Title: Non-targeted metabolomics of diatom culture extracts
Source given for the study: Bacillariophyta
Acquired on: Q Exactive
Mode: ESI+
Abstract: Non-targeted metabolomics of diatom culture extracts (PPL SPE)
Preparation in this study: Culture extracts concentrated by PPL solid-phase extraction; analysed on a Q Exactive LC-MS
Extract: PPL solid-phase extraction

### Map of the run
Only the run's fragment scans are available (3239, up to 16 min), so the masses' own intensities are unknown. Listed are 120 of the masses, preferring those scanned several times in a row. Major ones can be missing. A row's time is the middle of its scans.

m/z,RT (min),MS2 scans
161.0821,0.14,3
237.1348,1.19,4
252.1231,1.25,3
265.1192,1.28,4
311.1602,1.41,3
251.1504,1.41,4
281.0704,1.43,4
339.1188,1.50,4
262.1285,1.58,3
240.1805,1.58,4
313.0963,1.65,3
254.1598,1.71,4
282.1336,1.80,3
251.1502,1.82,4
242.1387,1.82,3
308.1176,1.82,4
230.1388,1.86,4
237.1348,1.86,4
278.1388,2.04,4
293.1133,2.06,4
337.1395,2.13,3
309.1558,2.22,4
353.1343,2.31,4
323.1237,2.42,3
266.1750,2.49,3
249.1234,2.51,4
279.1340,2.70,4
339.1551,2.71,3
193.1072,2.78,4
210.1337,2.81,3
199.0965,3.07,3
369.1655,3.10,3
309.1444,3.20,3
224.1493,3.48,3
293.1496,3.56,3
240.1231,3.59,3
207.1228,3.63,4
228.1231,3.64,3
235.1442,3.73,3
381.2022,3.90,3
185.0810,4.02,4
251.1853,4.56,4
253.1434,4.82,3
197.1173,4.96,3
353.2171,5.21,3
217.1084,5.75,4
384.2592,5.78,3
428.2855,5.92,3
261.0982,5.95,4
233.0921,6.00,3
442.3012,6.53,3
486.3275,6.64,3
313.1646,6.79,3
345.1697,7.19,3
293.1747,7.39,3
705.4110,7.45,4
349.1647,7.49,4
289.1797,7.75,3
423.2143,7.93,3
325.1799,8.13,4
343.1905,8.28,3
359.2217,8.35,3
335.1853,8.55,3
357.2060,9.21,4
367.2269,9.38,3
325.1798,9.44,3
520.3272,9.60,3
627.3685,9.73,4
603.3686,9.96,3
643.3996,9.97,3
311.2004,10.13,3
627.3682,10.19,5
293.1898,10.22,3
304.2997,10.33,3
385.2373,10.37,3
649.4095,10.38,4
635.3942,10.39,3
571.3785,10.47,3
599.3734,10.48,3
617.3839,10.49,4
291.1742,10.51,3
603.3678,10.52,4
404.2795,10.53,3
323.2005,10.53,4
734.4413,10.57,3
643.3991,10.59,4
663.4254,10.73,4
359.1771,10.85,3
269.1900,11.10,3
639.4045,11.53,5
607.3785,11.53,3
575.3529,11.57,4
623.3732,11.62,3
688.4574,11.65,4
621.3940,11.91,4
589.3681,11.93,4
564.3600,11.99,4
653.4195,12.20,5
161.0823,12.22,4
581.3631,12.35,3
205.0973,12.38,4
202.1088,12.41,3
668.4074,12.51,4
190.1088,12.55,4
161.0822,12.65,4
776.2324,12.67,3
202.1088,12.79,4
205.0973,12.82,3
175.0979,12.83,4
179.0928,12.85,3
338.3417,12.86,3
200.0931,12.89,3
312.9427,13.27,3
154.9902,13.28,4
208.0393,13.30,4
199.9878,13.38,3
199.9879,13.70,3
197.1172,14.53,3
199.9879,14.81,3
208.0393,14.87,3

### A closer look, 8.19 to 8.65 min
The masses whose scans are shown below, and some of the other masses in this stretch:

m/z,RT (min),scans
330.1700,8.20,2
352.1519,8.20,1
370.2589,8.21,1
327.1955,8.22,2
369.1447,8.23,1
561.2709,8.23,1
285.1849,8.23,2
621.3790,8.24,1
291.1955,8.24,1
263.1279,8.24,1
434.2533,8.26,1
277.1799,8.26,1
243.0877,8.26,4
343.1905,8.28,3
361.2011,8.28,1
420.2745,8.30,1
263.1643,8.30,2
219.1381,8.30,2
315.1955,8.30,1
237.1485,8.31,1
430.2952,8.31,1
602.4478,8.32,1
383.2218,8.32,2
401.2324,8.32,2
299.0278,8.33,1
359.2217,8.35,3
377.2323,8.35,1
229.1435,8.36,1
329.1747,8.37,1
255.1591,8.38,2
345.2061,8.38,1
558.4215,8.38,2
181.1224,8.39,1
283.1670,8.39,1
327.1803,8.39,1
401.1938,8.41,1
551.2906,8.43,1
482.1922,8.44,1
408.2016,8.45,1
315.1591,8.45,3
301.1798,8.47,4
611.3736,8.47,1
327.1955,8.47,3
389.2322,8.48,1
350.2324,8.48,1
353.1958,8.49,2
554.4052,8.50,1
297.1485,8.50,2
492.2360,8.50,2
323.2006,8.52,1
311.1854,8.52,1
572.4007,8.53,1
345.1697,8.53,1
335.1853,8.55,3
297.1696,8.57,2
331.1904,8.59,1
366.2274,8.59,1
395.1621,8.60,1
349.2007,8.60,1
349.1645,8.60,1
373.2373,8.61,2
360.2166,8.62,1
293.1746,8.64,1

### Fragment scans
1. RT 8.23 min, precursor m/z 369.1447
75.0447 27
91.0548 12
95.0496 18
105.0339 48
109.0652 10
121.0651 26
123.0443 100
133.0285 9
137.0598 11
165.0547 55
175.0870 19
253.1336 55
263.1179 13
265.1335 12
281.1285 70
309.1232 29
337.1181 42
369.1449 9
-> Precursor loses CH4O to 337.1181, C2H4O2 to 309.1232. Tentative formulas, best first: C20H21N2O5+, score 0.74. Top candidate: [M+H]+ of C20H20N2O5. Under C20H21N2O5+: fragment formulas: 337.1181 C19H17N2O4+, 309.1232 C18H17N2O3+, 281.1285 C17H17N2O2+, 265.1335 C17H17N2O+, 263.1179 C17H15N2O+, 253.1336 C16H17N2O+, 175.0870 C10H11N2O+, 165.0547 C9H9O3+, 137.0598 C8H9O2+, 133.0285 C8H5O2+, 123.0443 C7H7O2+, 121.0651 C8H9O+, 109.0652 C7H9O+, 105.0339 C7H5O+, 95.0496 C6H7O+, 91.0548 C7H7+, 75.0447 C3H7O2+.

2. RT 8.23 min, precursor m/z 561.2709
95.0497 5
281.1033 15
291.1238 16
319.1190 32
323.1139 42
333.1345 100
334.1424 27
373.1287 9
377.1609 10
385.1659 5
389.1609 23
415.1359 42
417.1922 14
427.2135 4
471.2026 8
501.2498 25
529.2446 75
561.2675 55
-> Precursor loses CH4O to 529.2446, C2H4O2 to 501.2498.

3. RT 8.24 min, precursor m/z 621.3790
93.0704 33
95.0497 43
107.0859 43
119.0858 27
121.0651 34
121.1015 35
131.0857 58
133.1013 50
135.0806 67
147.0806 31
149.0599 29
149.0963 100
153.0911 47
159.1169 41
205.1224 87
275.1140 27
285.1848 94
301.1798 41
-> Tentative formulas, best first: C38H53O7+, score 0.68. Top candidate: [M+H]+ of C38H52O7. Under C38H53O7+: assigned product ions: 301.1798 C19H25O3+, 285.1848 C19H25O2+, 205.1224 C13H17O2+, 159.1169 C12H15+, 153.0911 C9H13O2+, 149.0599 C9H9O2+, 147.0806 C10H11O+, 131.0857 C10H11+, 121.0651 C8H9O+, 119.0858 C9H11+, 107.0859 C8H11+, 95.0497 C6H7O+, 93.0704 C7H9+.

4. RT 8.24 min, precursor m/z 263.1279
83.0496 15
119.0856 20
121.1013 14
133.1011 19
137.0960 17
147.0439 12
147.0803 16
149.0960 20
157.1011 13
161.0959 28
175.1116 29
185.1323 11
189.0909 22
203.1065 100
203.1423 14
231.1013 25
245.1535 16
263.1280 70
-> Composition C15H19O4+; not identified further. (p = 1.00).
Annotated peaks: m/z 83.0496 C5H7O+ | m/z 119.0856 C9H11+ | m/z 137.0960 C9H13O+ | m/z 147.0439 C9H7O2+ | m/z 147.0803 C10H11O+ | m/z 157.1011 C12H13+ | m/z 161.0959 C11H13O+ | m/z 175.1116 C12H15O+ | m/z 185.1323 C14H17+ | m/z 189.0909 C12H13O2+ | m/z 203.1065 C13H15O2+ | m/z 231.1013 C14H15O3+ | m/z 263.1280 C15H19O4+ precursor

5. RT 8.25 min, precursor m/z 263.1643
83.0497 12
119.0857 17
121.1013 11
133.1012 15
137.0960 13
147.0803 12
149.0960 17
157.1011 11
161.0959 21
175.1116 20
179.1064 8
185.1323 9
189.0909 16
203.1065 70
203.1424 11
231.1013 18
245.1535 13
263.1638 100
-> Composition C16H23O3+; not identified further. (p = 1.00).
Annotated peaks: m/z 83.0497 C5H7O+ | m/z 119.0857 C9H11+ | m/z 137.0960 C9H13O+ | m/z 147.0803 C10H11O+ | m/z 157.1011 C12H13+ | m/z 161.0959 C11H13O+ | m/z 175.1116 C12H15O+ | m/z 179.1064 C11H15O2+ | m/z 185.1323 C14H17+ | m/z 189.0909 C12H13O2+ | m/z 203.1065 C13H15O2+ | m/z 203.1424 C14H19O+ | m/z 245.1535 C16H21O2+ | m/z 263.1638 C16H23O3+ precursor

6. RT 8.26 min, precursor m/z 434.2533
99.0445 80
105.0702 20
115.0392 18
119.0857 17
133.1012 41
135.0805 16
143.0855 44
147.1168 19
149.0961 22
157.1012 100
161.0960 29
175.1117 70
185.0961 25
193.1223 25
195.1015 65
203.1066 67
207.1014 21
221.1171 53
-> Tentative formulas, best first: C24H36NO6+, score 0.80. Under C24H36NO6+: fragments: 221.1171 C13H17O3+, 207.1014 C12H15O3+, 203.1066 C13H15O2+, 195.1015 C11H15O3+, 193.1223 C12H17O2+, 185.0961 C13H13O+, 175.1117 C12H15O+, 161.0960 C11H13O+, 157.1012 C12H13+, 147.1168 C11H15+, 143.0855 C11H11+, 119.0857 C9H11+, 115.0392 C5H7O3+, 105.0702 C8H9+, 99.0445 C5H7O2+.

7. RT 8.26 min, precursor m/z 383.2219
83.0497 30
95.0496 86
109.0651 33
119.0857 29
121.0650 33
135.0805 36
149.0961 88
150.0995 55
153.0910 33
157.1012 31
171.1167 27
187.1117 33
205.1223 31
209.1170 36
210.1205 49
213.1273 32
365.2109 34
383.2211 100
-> Composition C24H31O4+; not identified further. (p = 1.00).
Annotated peaks: m/z 83.0497 C5H7O+ | m/z 95.0496 C6H7O+ | m/z 109.0651 C7H9O+ | m/z 119.0857 C9H11+ | m/z 121.0650 C8H9O+ | m/z 153.0910 C9H13O2+ | m/z 157.1012 C12H13+ | m/z 171.1167 C13H15+ | m/z 187.1117 C13H15O+ | m/z 205.1223 C13H17O2+ | m/z 209.1170 C12H17O3+ | m/z 213.1273 C15H17O+ | m/z 365.2109 C24H29O3+ | m/z 383.2211 C24H31O4+ precursor

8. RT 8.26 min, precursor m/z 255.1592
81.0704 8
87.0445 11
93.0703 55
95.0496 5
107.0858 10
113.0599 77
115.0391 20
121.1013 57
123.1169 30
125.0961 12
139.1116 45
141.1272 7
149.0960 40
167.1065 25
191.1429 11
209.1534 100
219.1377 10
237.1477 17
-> Composition C14H23O4+; not identified further. (p = 1.00).
Annotated peaks: m/z 81.0704 C6H9+ | m/z 87.0445 C4H7O2+ | m/z 93.0703 C7H9+ | m/z 95.0496 C6H7O+ | m/z 107.0858 C8H11+ | m/z 113.0599 C6H9O2+ | m/z 115.0391 C5H7O3+ | m/z 123.1169 C9H15+ | m/z 125.0961 C8H13O+ | m/z 139.1116 C9H15O+ | m/z 141.1272 C9H17O+ | m/z 167.1065 C10H15O2+ | m/z 191.1429 C13H19O+ | m/z 209.1534 C13H21O2+ | m/z 219.1377 C14H19O2+ | m/z 237.1477 C14H21O3+

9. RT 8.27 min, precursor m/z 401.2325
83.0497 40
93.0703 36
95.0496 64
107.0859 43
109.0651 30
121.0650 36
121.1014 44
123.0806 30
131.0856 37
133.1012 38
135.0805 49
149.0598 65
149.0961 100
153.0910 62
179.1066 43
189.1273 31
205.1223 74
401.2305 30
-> Composition C24H33O5+; not identified further. (p = 1.00).
Annotated peaks: m/z 83.0497 C5H7O+ | m/z 93.0703 C7H9+ | m/z 95.0496 C6H7O+ | m/z 107.0859 C8H11+ | m/z 109.0651 C7H9O+ | m/z 121.0650 C8H9O+ | m/z 131.0856 C10H11+ | m/z 149.0598 C9H9O2+ | m/z 153.0910 C9H13O2+ | m/z 179.1066 C11H15O2+ | m/z 189.1273 C13H17O+ | m/z 205.1223 C13H17O2+ | m/z 401.2305 C24H33O5+ precursor

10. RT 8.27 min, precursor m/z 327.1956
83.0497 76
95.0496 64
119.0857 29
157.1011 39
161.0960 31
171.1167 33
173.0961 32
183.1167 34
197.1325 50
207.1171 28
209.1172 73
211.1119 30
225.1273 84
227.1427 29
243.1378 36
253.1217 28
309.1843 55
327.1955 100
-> Composition C21H27O3+; not identified further. (p = 1.00).
Annotated peaks: m/z 83.0497 C5H7O+ | m/z 95.0496 C6H7O+ | m/z 119.0857 C9H11+ | m/z 157.1011 C12H13+ | m/z 161.0960 C11H13O+ | m/z 171.1167 C13H15+ | m/z 173.0961 C12H13O+ | m/z 183.1167 C14H15+ | m/z 197.1325 C15H17+ | m/z 207.1171 C16H15+ | m/z 209.1172 C12H17O3+ | m/z 211.1119 C15H15O+ | m/z 225.1273 C16H17O+ | m/z 227.1427 C16H19O+ | m/z 243.1378 C16H19O2+ | m/z 253.1217 C17H17O2+ | m/z 309.1843 C21H25O2+ | m/z 327.1955 C21H27O3+ precursor

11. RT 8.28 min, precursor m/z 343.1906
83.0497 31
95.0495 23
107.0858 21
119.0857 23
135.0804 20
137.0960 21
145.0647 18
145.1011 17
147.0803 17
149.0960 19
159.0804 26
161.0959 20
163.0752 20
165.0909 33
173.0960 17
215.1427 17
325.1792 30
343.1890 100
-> Composition C21H27O4+; not identified further. (p = 1.00).
Annotated peaks: m/z 83.0497 C5H7O+ | m/z 95.0495 C6H7O+ | m/z 107.0858 C8H11+ | m/z 119.0857 C9H11+ | m/z 137.0960 C9H13O+ | m/z 145.0647 C10H9O+ | m/z 147.0803 C10H11O+ | m/z 159.0804 C11H11O+ | m/z 161.0959 C11H13O+ | m/z 163.0752 C10H11O2+ | m/z 165.0909 C10H13O2+ | m/z 173.0960 C12H13O+ | m/z 215.1427 C15H19O+ | m/z 325.1792 C21H25O3+ | m/z 343.1890 C21H27O4+ precursor

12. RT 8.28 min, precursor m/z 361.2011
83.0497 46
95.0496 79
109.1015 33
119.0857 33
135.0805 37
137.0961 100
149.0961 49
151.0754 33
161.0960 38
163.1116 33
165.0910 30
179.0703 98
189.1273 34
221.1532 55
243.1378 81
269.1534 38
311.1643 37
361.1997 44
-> Composition C21H29O5+; not identified further. (p = 1.00).
Annotated peaks: m/z 83.0497 C5H7O+ | m/z 95.0496 C6H7O+ | m/z 109.1015 C8H13+ | m/z 119.0857 C9H11+ | m/z 137.0961 C9H13O+ | m/z 151.0754 C9H11O2+ | m/z 161.0960 C11H13O+ | m/z 163.1116 C11H15O+ | m/z 165.0910 C10H13O2+ | m/z 179.0703 C10H11O3+ | m/z 189.1273 C13H17O+ | m/z 221.1532 C14H21O2+ | m/z 243.1378 C16H19O2+ | m/z 269.1534 C18H21O2+ | m/z 311.1643 C20H23O3+ | m/z 361.1997 C21H29O5+ precursor

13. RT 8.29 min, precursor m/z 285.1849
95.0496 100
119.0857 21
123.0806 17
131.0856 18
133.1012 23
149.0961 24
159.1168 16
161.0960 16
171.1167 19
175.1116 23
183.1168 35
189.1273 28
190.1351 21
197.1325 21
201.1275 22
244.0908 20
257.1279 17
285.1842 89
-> Composition C19H25O2+; not identified further. (p = 1.00).
Annotated peaks: m/z 95.0496 C6H7O+ | m/z 119.0857 C9H11+ | m/z 131.0856 C10H11+ | m/z 159.1168 C12H15+ | m/z 161.0960 C11H13O+ | m/z 171.1167 C13H15+ | m/z 175.1116 C12H15O+ | m/z 183.1168 C14H15+ | m/z 189.1273 C13H17O+ | m/z 190.1351 C13H18O+• | m/z 197.1325 C15H17+ | m/z 201.1275 C14H17O+ | m/z 285.1842 C19H25O2+ precursor

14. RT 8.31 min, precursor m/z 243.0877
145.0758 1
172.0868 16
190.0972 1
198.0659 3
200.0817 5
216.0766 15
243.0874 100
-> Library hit: lumichrome; C12H10N4O2; [M+H]+; Cc1cc2nc3nc(O)nc(O)c3nc2cc1C. (Pteridines and derivatives).
Annotated peaks: m/z 172.0868 C10H10N3+ | m/z 198.0659 C11H8N3O+ | m/z 200.0817 C11H10N3O+ | m/z 216.0766 C11H10N3O2+ | m/z 243.0874 C12H11N4O2+ precursor

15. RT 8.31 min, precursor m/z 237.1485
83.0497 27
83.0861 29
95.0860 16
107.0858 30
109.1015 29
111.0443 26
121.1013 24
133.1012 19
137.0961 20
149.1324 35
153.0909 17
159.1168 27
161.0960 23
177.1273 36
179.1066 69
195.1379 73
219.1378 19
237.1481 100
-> Composition C14H21O3+; not identified further. (p = 1.00).
Annotated peaks: m/z 83.0497 C5H7O+ | m/z 83.0861 C6H11+ | m/z 95.0860 C7H11+ | m/z 107.0858 C8H11+ | m/z 109.1015 C8H13+ | m/z 111.0443 C6H7O2+ | m/z 137.0961 C9H13O+ | m/z 149.1324 C11H17+ | m/z 153.0909 C9H13O2+ | m/z 159.1168 C12H15+ | m/z 161.0960 C11H13O+ | m/z 177.1273 C12H17O+ | m/z 179.1066 C11H15O2+ | m/z 195.1379 C12H19O2+ | m/z 219.1378 C14H19O2+ | m/z 237.1481 C14H21O3+ precursor

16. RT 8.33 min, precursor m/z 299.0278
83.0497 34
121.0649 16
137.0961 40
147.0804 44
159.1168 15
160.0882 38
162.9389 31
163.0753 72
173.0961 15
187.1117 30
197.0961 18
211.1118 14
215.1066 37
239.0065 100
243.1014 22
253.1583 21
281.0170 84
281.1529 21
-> Likely formula C13H15BrO3 ([M+H]+, ion C13H16BrO3+). (p = 0.84).
Annotated peaks: m/z 83.0497 C5H7O+ | m/z 121.0649 C8H9O+ | m/z 137.0961 C9H13O+ | m/z 147.0804 C10H11O+ | m/z 159.1168 C12H15+ | m/z 160.0882 C11H12O+• | m/z 162.9389 C4H4BrO2+ | m/z 163.0753 C10H11O2+ | m/z 173.0961 C12H13O+ | m/z 187.1117 C13H15O+ | m/z 239.0065 C11H12BrO+ | m/z 281.0170 C13H14BrO2+

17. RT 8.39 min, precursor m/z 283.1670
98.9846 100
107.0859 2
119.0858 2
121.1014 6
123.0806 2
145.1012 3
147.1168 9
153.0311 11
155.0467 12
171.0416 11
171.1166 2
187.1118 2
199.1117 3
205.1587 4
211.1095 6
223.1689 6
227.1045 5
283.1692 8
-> Best ion formula, uncertain: C17H24NaO2+. This ion alone may not settle the call. (p = 0.65).
Annotated peaks: m/z 147.1168 C11H15+ | m/z 153.0311 C9H6NaO+ | m/z 155.0467 C9H8NaO+ | m/z 171.0416 C9H8NaO2+ | m/z 205.1587 C14H21O+ | m/z 211.1095 C13H16NaO+ | m/z 223.1689 C14H23O2+ | m/z 227.1045 C13H16NaO2+ | m/z 283.1692 C17H24NaO2+ precursor

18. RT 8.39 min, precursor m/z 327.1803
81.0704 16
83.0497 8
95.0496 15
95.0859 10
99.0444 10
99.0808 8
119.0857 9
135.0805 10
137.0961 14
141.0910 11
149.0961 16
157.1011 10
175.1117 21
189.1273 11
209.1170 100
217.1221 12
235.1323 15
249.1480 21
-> Likely formula C17H26O6 ([M+H]+, ion C17H27O6+). (p = 0.85).
Annotated peaks: m/z 81.0704 C6H9+ | m/z 83.0497 C5H7O+ | m/z 95.0496 C6H7O+ | m/z 95.0859 C7H11+ | m/z 99.0444 C5H7O2+ | m/z 99.0808 C6H11O+ | m/z 119.0857 C9H11+ | m/z 137.0961 C9H13O+ | m/z 141.0910 C8H13O2+ | m/z 157.1011 C12H13+ | m/z 175.1117 C12H15O+ | m/z 189.1273 C13H17O+ | m/z 209.1170 C12H17O3+ | m/z 217.1221 C14H17O2+ | m/z 235.1323 C14H19O3+ | m/z 249.1480 C15H21O3+

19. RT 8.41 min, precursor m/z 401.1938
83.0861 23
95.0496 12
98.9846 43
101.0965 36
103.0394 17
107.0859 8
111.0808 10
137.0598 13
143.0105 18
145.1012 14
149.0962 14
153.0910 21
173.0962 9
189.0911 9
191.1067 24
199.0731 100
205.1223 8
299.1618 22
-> Likely formula C16H33O9P ([M+H]+, ion C16H34O9P+). (p = 0.75).
Annotated peaks: m/z 83.0861 C6H11+ | m/z 95.0496 C6H7O+ | m/z 98.9846 H4O4P+ | m/z 101.0965 C6H13O+ | m/z 103.0394 C4H7O3+ | m/z 107.0859 C8H11+ | m/z 111.0808 C7H11O+ | m/z 137.0598 C8H9O2+ | m/z 143.0105 C2H8O5P+ | m/z 153.0910 C9H13O2+ | m/z 173.0962 C12H13O+ | m/z 189.0911 C12H13O2+ | m/z 191.1067 C12H15O2+ | m/z 199.0731 C6H16O5P+ | m/z 205.1223 C13H17O2+ | m/z 299.1618 C12H28O6P+

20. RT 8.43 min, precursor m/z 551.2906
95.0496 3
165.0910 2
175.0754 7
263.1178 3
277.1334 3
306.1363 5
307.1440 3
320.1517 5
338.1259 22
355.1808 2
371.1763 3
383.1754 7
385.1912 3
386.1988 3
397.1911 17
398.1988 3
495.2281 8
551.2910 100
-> Precursor loses C4H8 to 495.2281. Tentative formulas, best first: C35H39N2O4+, score 0.68. Top candidate: [M+H]+ of C35H38N2O4. Under C35H39N2O4+: assigned ions: 495.2281 C31H31N2O4+, 397.1911 C26H25N2O2+, 385.1912 C25H25N2O2+, 383.1754 C25H23N2O2+, 371.1763 C24H23N2O2+, 355.1808 C24H23N2O+, 307.1440 C19H19N2O2+, 277.1334 C18H17N2O+, 263.1178 C17H15N2O+, 175.0754 C11H11O2+, 165.0910 C10H13O2+, 95.0496 C6H7O+.

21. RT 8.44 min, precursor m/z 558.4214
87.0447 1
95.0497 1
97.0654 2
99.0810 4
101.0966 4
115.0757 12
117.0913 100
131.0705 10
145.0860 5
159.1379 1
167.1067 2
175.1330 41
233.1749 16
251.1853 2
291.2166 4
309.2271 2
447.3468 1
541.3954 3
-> Tentatively PPG (9), CC(O)COC(C)COC(C)COC(C)COC(C)COC(C)COC(C)COC(C)COC(C)CO (C27H56O10, [M+NH4]+). (p = 0.67). Likely class: Organooxygen compounds.
Candidates for C27H56O10 [M+NH4]+, with the chance of each: PPG (9), CC(O)COC(C)COC(C)COC(C)COC(C)COC(C)COC(C)COC(C)COC(C)CO 0.67 | something else 0.33
Annotated peaks: m/z 99.0810 C6H11O+ | m/z 101.0966 C6H13O+ | m/z 115.0757 C6H11O2+ | m/z 117.0913 C6H13O2+ | m/z 131.0705 C6H11O3+ | m/z 175.1330 C9H19O3+ | m/z 233.1749 C12H25O4+

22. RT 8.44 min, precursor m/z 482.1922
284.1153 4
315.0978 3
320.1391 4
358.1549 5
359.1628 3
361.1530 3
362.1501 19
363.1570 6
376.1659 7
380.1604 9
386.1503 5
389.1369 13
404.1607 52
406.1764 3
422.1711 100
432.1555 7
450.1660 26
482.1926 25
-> Likely formula C25H27N3O7 ([M+H]+, ion C25H28N3O7+). (p = 0.87). Likely class: Tetrapyrroles and derivatives.
Annotated peaks: m/z 320.1391 C19H18N3O2+ | m/z 358.1549 C22H20N3O2+ | m/z 362.1501 C21H20N3O3+ | m/z 376.1659 C22H22N3O3+ | m/z 380.1604 C21H22N3O4+ | m/z 386.1503 C23H20N3O3+ | m/z 389.1369 C22H19N3O4+• | m/z 404.1607 C23H22N3O4+ | m/z 422.1711 C23H24N3O5+ | m/z 432.1555 C24H22N3O5+ | m/z 450.1660 C24H24N3O6+ | m/z 482.1926 C25H28N3O7+ precursor

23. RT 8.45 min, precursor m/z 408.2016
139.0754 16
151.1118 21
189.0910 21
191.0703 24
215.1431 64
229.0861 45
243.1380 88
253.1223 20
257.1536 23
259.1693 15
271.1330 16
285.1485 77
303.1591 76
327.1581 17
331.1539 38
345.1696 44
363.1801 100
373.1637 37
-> Best ion formula, uncertain: C21H30NO7+. (p = 0.82).
Annotated peaks: m/z 139.0754 C8H11O2+ | m/z 151.1118 C10H15O+ | m/z 189.0910 C12H13O2+ | m/z 191.0703 C11H11O3+ | m/z 215.1431 C15H19O+ | m/z 229.0861 C14H13O3+ | m/z 243.1380 C16H19O2+ | m/z 257.1536 C17H21O2+ | m/z 259.1693 C17H23O2+ | m/z 271.1330 C17H19O3+ | m/z 285.1485 C18H21O3+ | m/z 303.1591 C18H23O4+ | m/z 331.1539 C19H23O5+ | m/z 345.1696 C20H25O5+ | m/z 363.1801 C20H27O6+ | m/z 373.1637 C21H25O6+

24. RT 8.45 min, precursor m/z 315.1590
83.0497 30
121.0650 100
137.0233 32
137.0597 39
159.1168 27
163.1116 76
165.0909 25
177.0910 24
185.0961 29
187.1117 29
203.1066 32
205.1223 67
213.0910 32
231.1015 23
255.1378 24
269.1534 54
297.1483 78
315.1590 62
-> Composition C19H23O4+; not identified further. (p = 1.00).
Annotated peaks: m/z 83.0497 C5H7O+ | m/z 121.0650 C8H9O+ | m/z 137.0233 C7H5O3+ | m/z 137.0597 C8H9O2+ | m/z 159.1168 C12H15+ | m/z 163.1116 C11H15O+ | m/z 165.0909 C10H13O2+ | m/z 177.0910 C11H13O2+ | m/z 185.0961 C13H13O+ | m/z 187.1117 C13H15O+ | m/z 203.1066 C13H15O2+ | m/z 205.1223 C13H17O2+ | m/z 213.0910 C14H13O2+ | m/z 231.1015 C14H15O3+ | m/z 255.1378 C17H19O2+ | m/z 269.1534 C18H21O2+ | m/z 297.1483 C19H21O3+ | m/z 315.1590 C19H23O4+ precursor

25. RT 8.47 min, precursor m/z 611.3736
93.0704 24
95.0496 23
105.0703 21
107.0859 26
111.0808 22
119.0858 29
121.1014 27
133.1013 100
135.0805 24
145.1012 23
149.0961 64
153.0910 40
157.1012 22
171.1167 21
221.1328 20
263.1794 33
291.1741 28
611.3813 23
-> Tentative formulas, best first: C40H51O5+, score 0.70. Top candidate: [M+H]+ of C40H50O5. Under C40H51O5+: peaks explained: 291.1741 C21H23O+, 263.1794 C20H23+, 221.1328 C17H17+, 171.1167 C13H15+, 157.1012 C12H13+, 153.0910 C9H13O2+, 119.0858 C9H11+, 111.0808 C7H11O+, 107.0859 C8H11+, 105.0703 C8H9+, 95.0496 C6H7O+, 93.0704 C7H9+. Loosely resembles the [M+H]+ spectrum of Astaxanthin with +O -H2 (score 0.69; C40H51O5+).

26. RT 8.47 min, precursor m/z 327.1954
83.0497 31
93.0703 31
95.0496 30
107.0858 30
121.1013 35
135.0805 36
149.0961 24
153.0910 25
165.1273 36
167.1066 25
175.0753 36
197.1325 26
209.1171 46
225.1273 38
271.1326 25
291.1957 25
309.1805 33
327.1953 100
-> Composition C21H27O3+; not identified further. (p = 1.00).
Annotated peaks: m/z 83.0497 C5H7O+ | m/z 93.0703 C7H9+ | m/z 95.0496 C6H7O+ | m/z 107.0858 C8H11+ | m/z 153.0910 C9H13O2+ | m/z 165.1273 C11H17O+ | m/z 167.1066 C10H15O2+ | m/z 175.0753 C11H11O2+ | m/z 197.1325 C15H17+ | m/z 209.1171 C12H17O3+ | m/z 225.1273 C16H17O+ | m/z 271.1326 C17H19O3+ | m/z 327.1953 C21H27O3+ precursor

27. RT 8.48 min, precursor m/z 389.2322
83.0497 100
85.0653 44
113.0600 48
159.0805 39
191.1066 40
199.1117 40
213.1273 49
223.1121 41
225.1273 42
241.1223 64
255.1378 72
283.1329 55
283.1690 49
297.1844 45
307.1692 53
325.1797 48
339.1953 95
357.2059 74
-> Likely formula C23H32O5 ([M+H]+, ion C23H33O5+). (p = 0.84).
Annotated peaks: m/z 83.0497 C5H7O+ | m/z 85.0653 C5H9O+ | m/z 113.0600 C6H9O2+ | m/z 159.0805 C11H11O+ | m/z 191.1066 C12H15O2+ | m/z 199.1117 C14H15O+ | m/z 213.1273 C15H17O+ | m/z 225.1273 C16H17O+ | m/z 241.1223 C16H17O2+ | m/z 255.1378 C17H19O2+ | m/z 283.1690 C19H23O2+ | m/z 297.1844 C20H25O2+ | m/z 307.1692 C21H23O2+ | m/z 325.1797 C21H25O3+ | m/z 339.1953 C22H27O3+ | m/z 357.2059 C22H29O4+

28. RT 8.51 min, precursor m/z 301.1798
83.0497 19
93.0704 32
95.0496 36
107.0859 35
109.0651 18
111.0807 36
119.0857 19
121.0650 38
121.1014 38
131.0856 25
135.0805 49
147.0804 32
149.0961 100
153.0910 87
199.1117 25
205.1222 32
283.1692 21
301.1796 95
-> Composition C19H25O3+; not identified further. (p = 1.00).
Annotated peaks: m/z 83.0497 C5H7O+ | m/z 93.0704 C7H9+ | m/z 95.0496 C6H7O+ | m/z 107.0859 C8H11+ | m/z 109.0651 C7H9O+ | m/z 111.0807 C7H11O+ | m/z 119.0857 C9H11+ | m/z 121.0650 C8H9O+ | m/z 131.0856 C10H11+ | m/z 147.0804 C10H11O+ | m/z 153.0910 C9H13O2+ | m/z 199.1117 C14H15O+ | m/z 205.1222 C13H17O2+ | m/z 283.1692 C19H23O2+ | m/z 301.1796 C19H25O3+ precursor

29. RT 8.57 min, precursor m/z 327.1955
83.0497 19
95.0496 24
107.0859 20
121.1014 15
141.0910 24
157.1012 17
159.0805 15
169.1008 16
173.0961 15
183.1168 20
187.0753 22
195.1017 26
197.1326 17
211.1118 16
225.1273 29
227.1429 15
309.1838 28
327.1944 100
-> Composition C21H27O3+; not identified further. (p = 0.97).
Candidates, with the chance of each: CC(=O)C1CCC2C3C=CC4=CC(=O)CCC4(C)C3CC(=O)C12C as [M+H]+ 0.07 | 21-hydroxypregn-4-ene-3,11,20-trione, CC12CCC(=O)C=C1CCC1C2C(=O)CC2(C)C(C(=O)CO)CCC12 as [M+H-H2O]+ 0.03 | something else 0.90
Annotated peaks: m/z 83.0497 C5H7O+ | m/z 95.0496 C6H7O+ | m/z 107.0859 C8H11+ | m/z 141.0910 C8H13O2+ | m/z 157.1012 C12H13+ | m/z 159.0805 C11H11O+ | m/z 169.1008 C13H13+ | m/z 173.0961 C12H13O+ | m/z 183.1168 C14H15+ | m/z 187.0753 C12H11O2+ | m/z 195.1017 C11H15O3+ | m/z 197.1326 C15H17+ | m/z 211.1118 C15H15O+ | m/z 225.1273 C16H17O+ | m/z 227.1429 C16H19O+ | m/z 327.1944 C21H27O3+ precursor

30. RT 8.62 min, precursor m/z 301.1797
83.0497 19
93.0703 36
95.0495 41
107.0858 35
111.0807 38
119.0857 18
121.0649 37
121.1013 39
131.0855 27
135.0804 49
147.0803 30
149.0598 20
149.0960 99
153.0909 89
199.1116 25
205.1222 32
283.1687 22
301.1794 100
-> Composition C19H25O3+; not identified further. (p = 1.00).
Annotated peaks: m/z 83.0497 C5H7O+ | m/z 93.0703 C7H9+ | m/z 95.0495 C6H7O+ | m/z 107.0858 C8H11+ | m/z 111.0807 C7H11O+ | m/z 119.0857 C9H11+ | m/z 121.0649 C8H9O+ | m/z 131.0855 C10H11+ | m/z 147.0803 C10H11O+ | m/z 149.0598 C9H9O2+ | m/z 153.0909 C9H13O2+ | m/z 199.1116 C14H15O+ | m/z 205.1222 C13H17O2+ | m/z 283.1687 C19H23O2+ | m/z 301.1794 C19H25O3+ precursor

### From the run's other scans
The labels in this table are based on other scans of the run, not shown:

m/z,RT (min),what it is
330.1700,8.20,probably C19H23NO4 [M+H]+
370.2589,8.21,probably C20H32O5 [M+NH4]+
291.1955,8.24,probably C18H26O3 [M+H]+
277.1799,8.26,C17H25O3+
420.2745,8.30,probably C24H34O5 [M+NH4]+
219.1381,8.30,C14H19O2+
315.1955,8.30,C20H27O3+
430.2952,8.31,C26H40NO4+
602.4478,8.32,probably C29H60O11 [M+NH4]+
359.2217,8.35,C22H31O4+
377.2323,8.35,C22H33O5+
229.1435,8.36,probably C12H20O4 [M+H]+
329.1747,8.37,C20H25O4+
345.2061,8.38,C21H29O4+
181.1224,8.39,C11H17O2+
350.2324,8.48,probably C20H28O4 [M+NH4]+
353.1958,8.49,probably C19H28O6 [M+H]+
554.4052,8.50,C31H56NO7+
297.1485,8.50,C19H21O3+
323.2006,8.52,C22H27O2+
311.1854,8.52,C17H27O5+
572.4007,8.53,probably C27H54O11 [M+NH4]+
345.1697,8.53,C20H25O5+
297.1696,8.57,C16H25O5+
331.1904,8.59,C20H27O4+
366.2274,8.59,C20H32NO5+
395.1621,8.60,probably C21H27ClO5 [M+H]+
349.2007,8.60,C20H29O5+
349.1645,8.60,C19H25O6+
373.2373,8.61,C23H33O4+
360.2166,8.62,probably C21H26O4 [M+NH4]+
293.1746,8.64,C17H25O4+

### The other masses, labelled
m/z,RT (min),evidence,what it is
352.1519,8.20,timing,probably [M+Na]+ of the molecule that gives 330.1700 (C19H23NO4)
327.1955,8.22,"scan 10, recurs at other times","C21H27O3+ (perhaps background, or a peak's tail)"
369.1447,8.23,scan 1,unknown
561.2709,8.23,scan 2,unknown
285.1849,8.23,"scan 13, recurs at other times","C19H25O2+ (perhaps background, or a peak's tail)"
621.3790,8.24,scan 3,unknown
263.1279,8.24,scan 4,C15H19O4+
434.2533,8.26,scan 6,unknown
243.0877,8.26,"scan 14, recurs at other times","putatively lumichrome, C12H10N4O2 [M+H]+ (perhaps background, or a peak's tail)"
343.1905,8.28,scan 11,C21H27O4+
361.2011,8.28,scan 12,C21H29O5+
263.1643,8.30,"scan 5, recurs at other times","C16H23O3+ (perhaps background, or a peak's tail)"
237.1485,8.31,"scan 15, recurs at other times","C14H21O3+ (perhaps background, or a peak's tail)"
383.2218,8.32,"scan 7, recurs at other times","C24H31O4+ (perhaps background, or a peak's tail)"
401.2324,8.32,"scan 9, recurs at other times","C24H33O5+ (perhaps background, or a peak's tail)"
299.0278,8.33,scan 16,probably C13H15BrO3 [M+H]+
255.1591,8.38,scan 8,C14H23O4+
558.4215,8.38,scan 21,"tentatively PPG (9), C27H56O10 [M+NH4]+, usually a lab contaminant"
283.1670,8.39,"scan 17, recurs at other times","tentatively C17H24NaO2+ (perhaps background, or a peak's tail)"
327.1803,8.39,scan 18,probably C17H26O6 [M+H]+
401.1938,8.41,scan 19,probably C16H33O9P [M+H]+
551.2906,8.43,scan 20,unknown
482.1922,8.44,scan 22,probably C25H27N3O7 [M+H]+
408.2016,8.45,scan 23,tentatively C21H30NO7+
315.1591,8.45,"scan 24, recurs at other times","C19H23O4+ (perhaps background, or a peak's tail)"
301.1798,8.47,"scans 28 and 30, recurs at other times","C19H25O3+ (perhaps background, or a peak's tail)"
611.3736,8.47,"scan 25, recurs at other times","unknown (perhaps background, or a peak's tail)"
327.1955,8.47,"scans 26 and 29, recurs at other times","C21H27O3+ (perhaps background, or a peak's tail)"
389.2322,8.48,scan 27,probably C23H32O5 [M+H]+
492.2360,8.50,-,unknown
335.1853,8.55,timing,probably [M+H-H2O]+ of the molecule that gives 353.1958 (C19H28O6)

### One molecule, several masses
- At 8.20 min, 2 masses probably come from one molecule, C19H23NO4: 330.1700 [M+H]+ and 352.1519 [M+Na]+.
- At 8.49 min, 2 masses probably come from one molecule, C19H28O6: 353.1958 [M+H]+ and 335.1853 [M+H-H2O]+.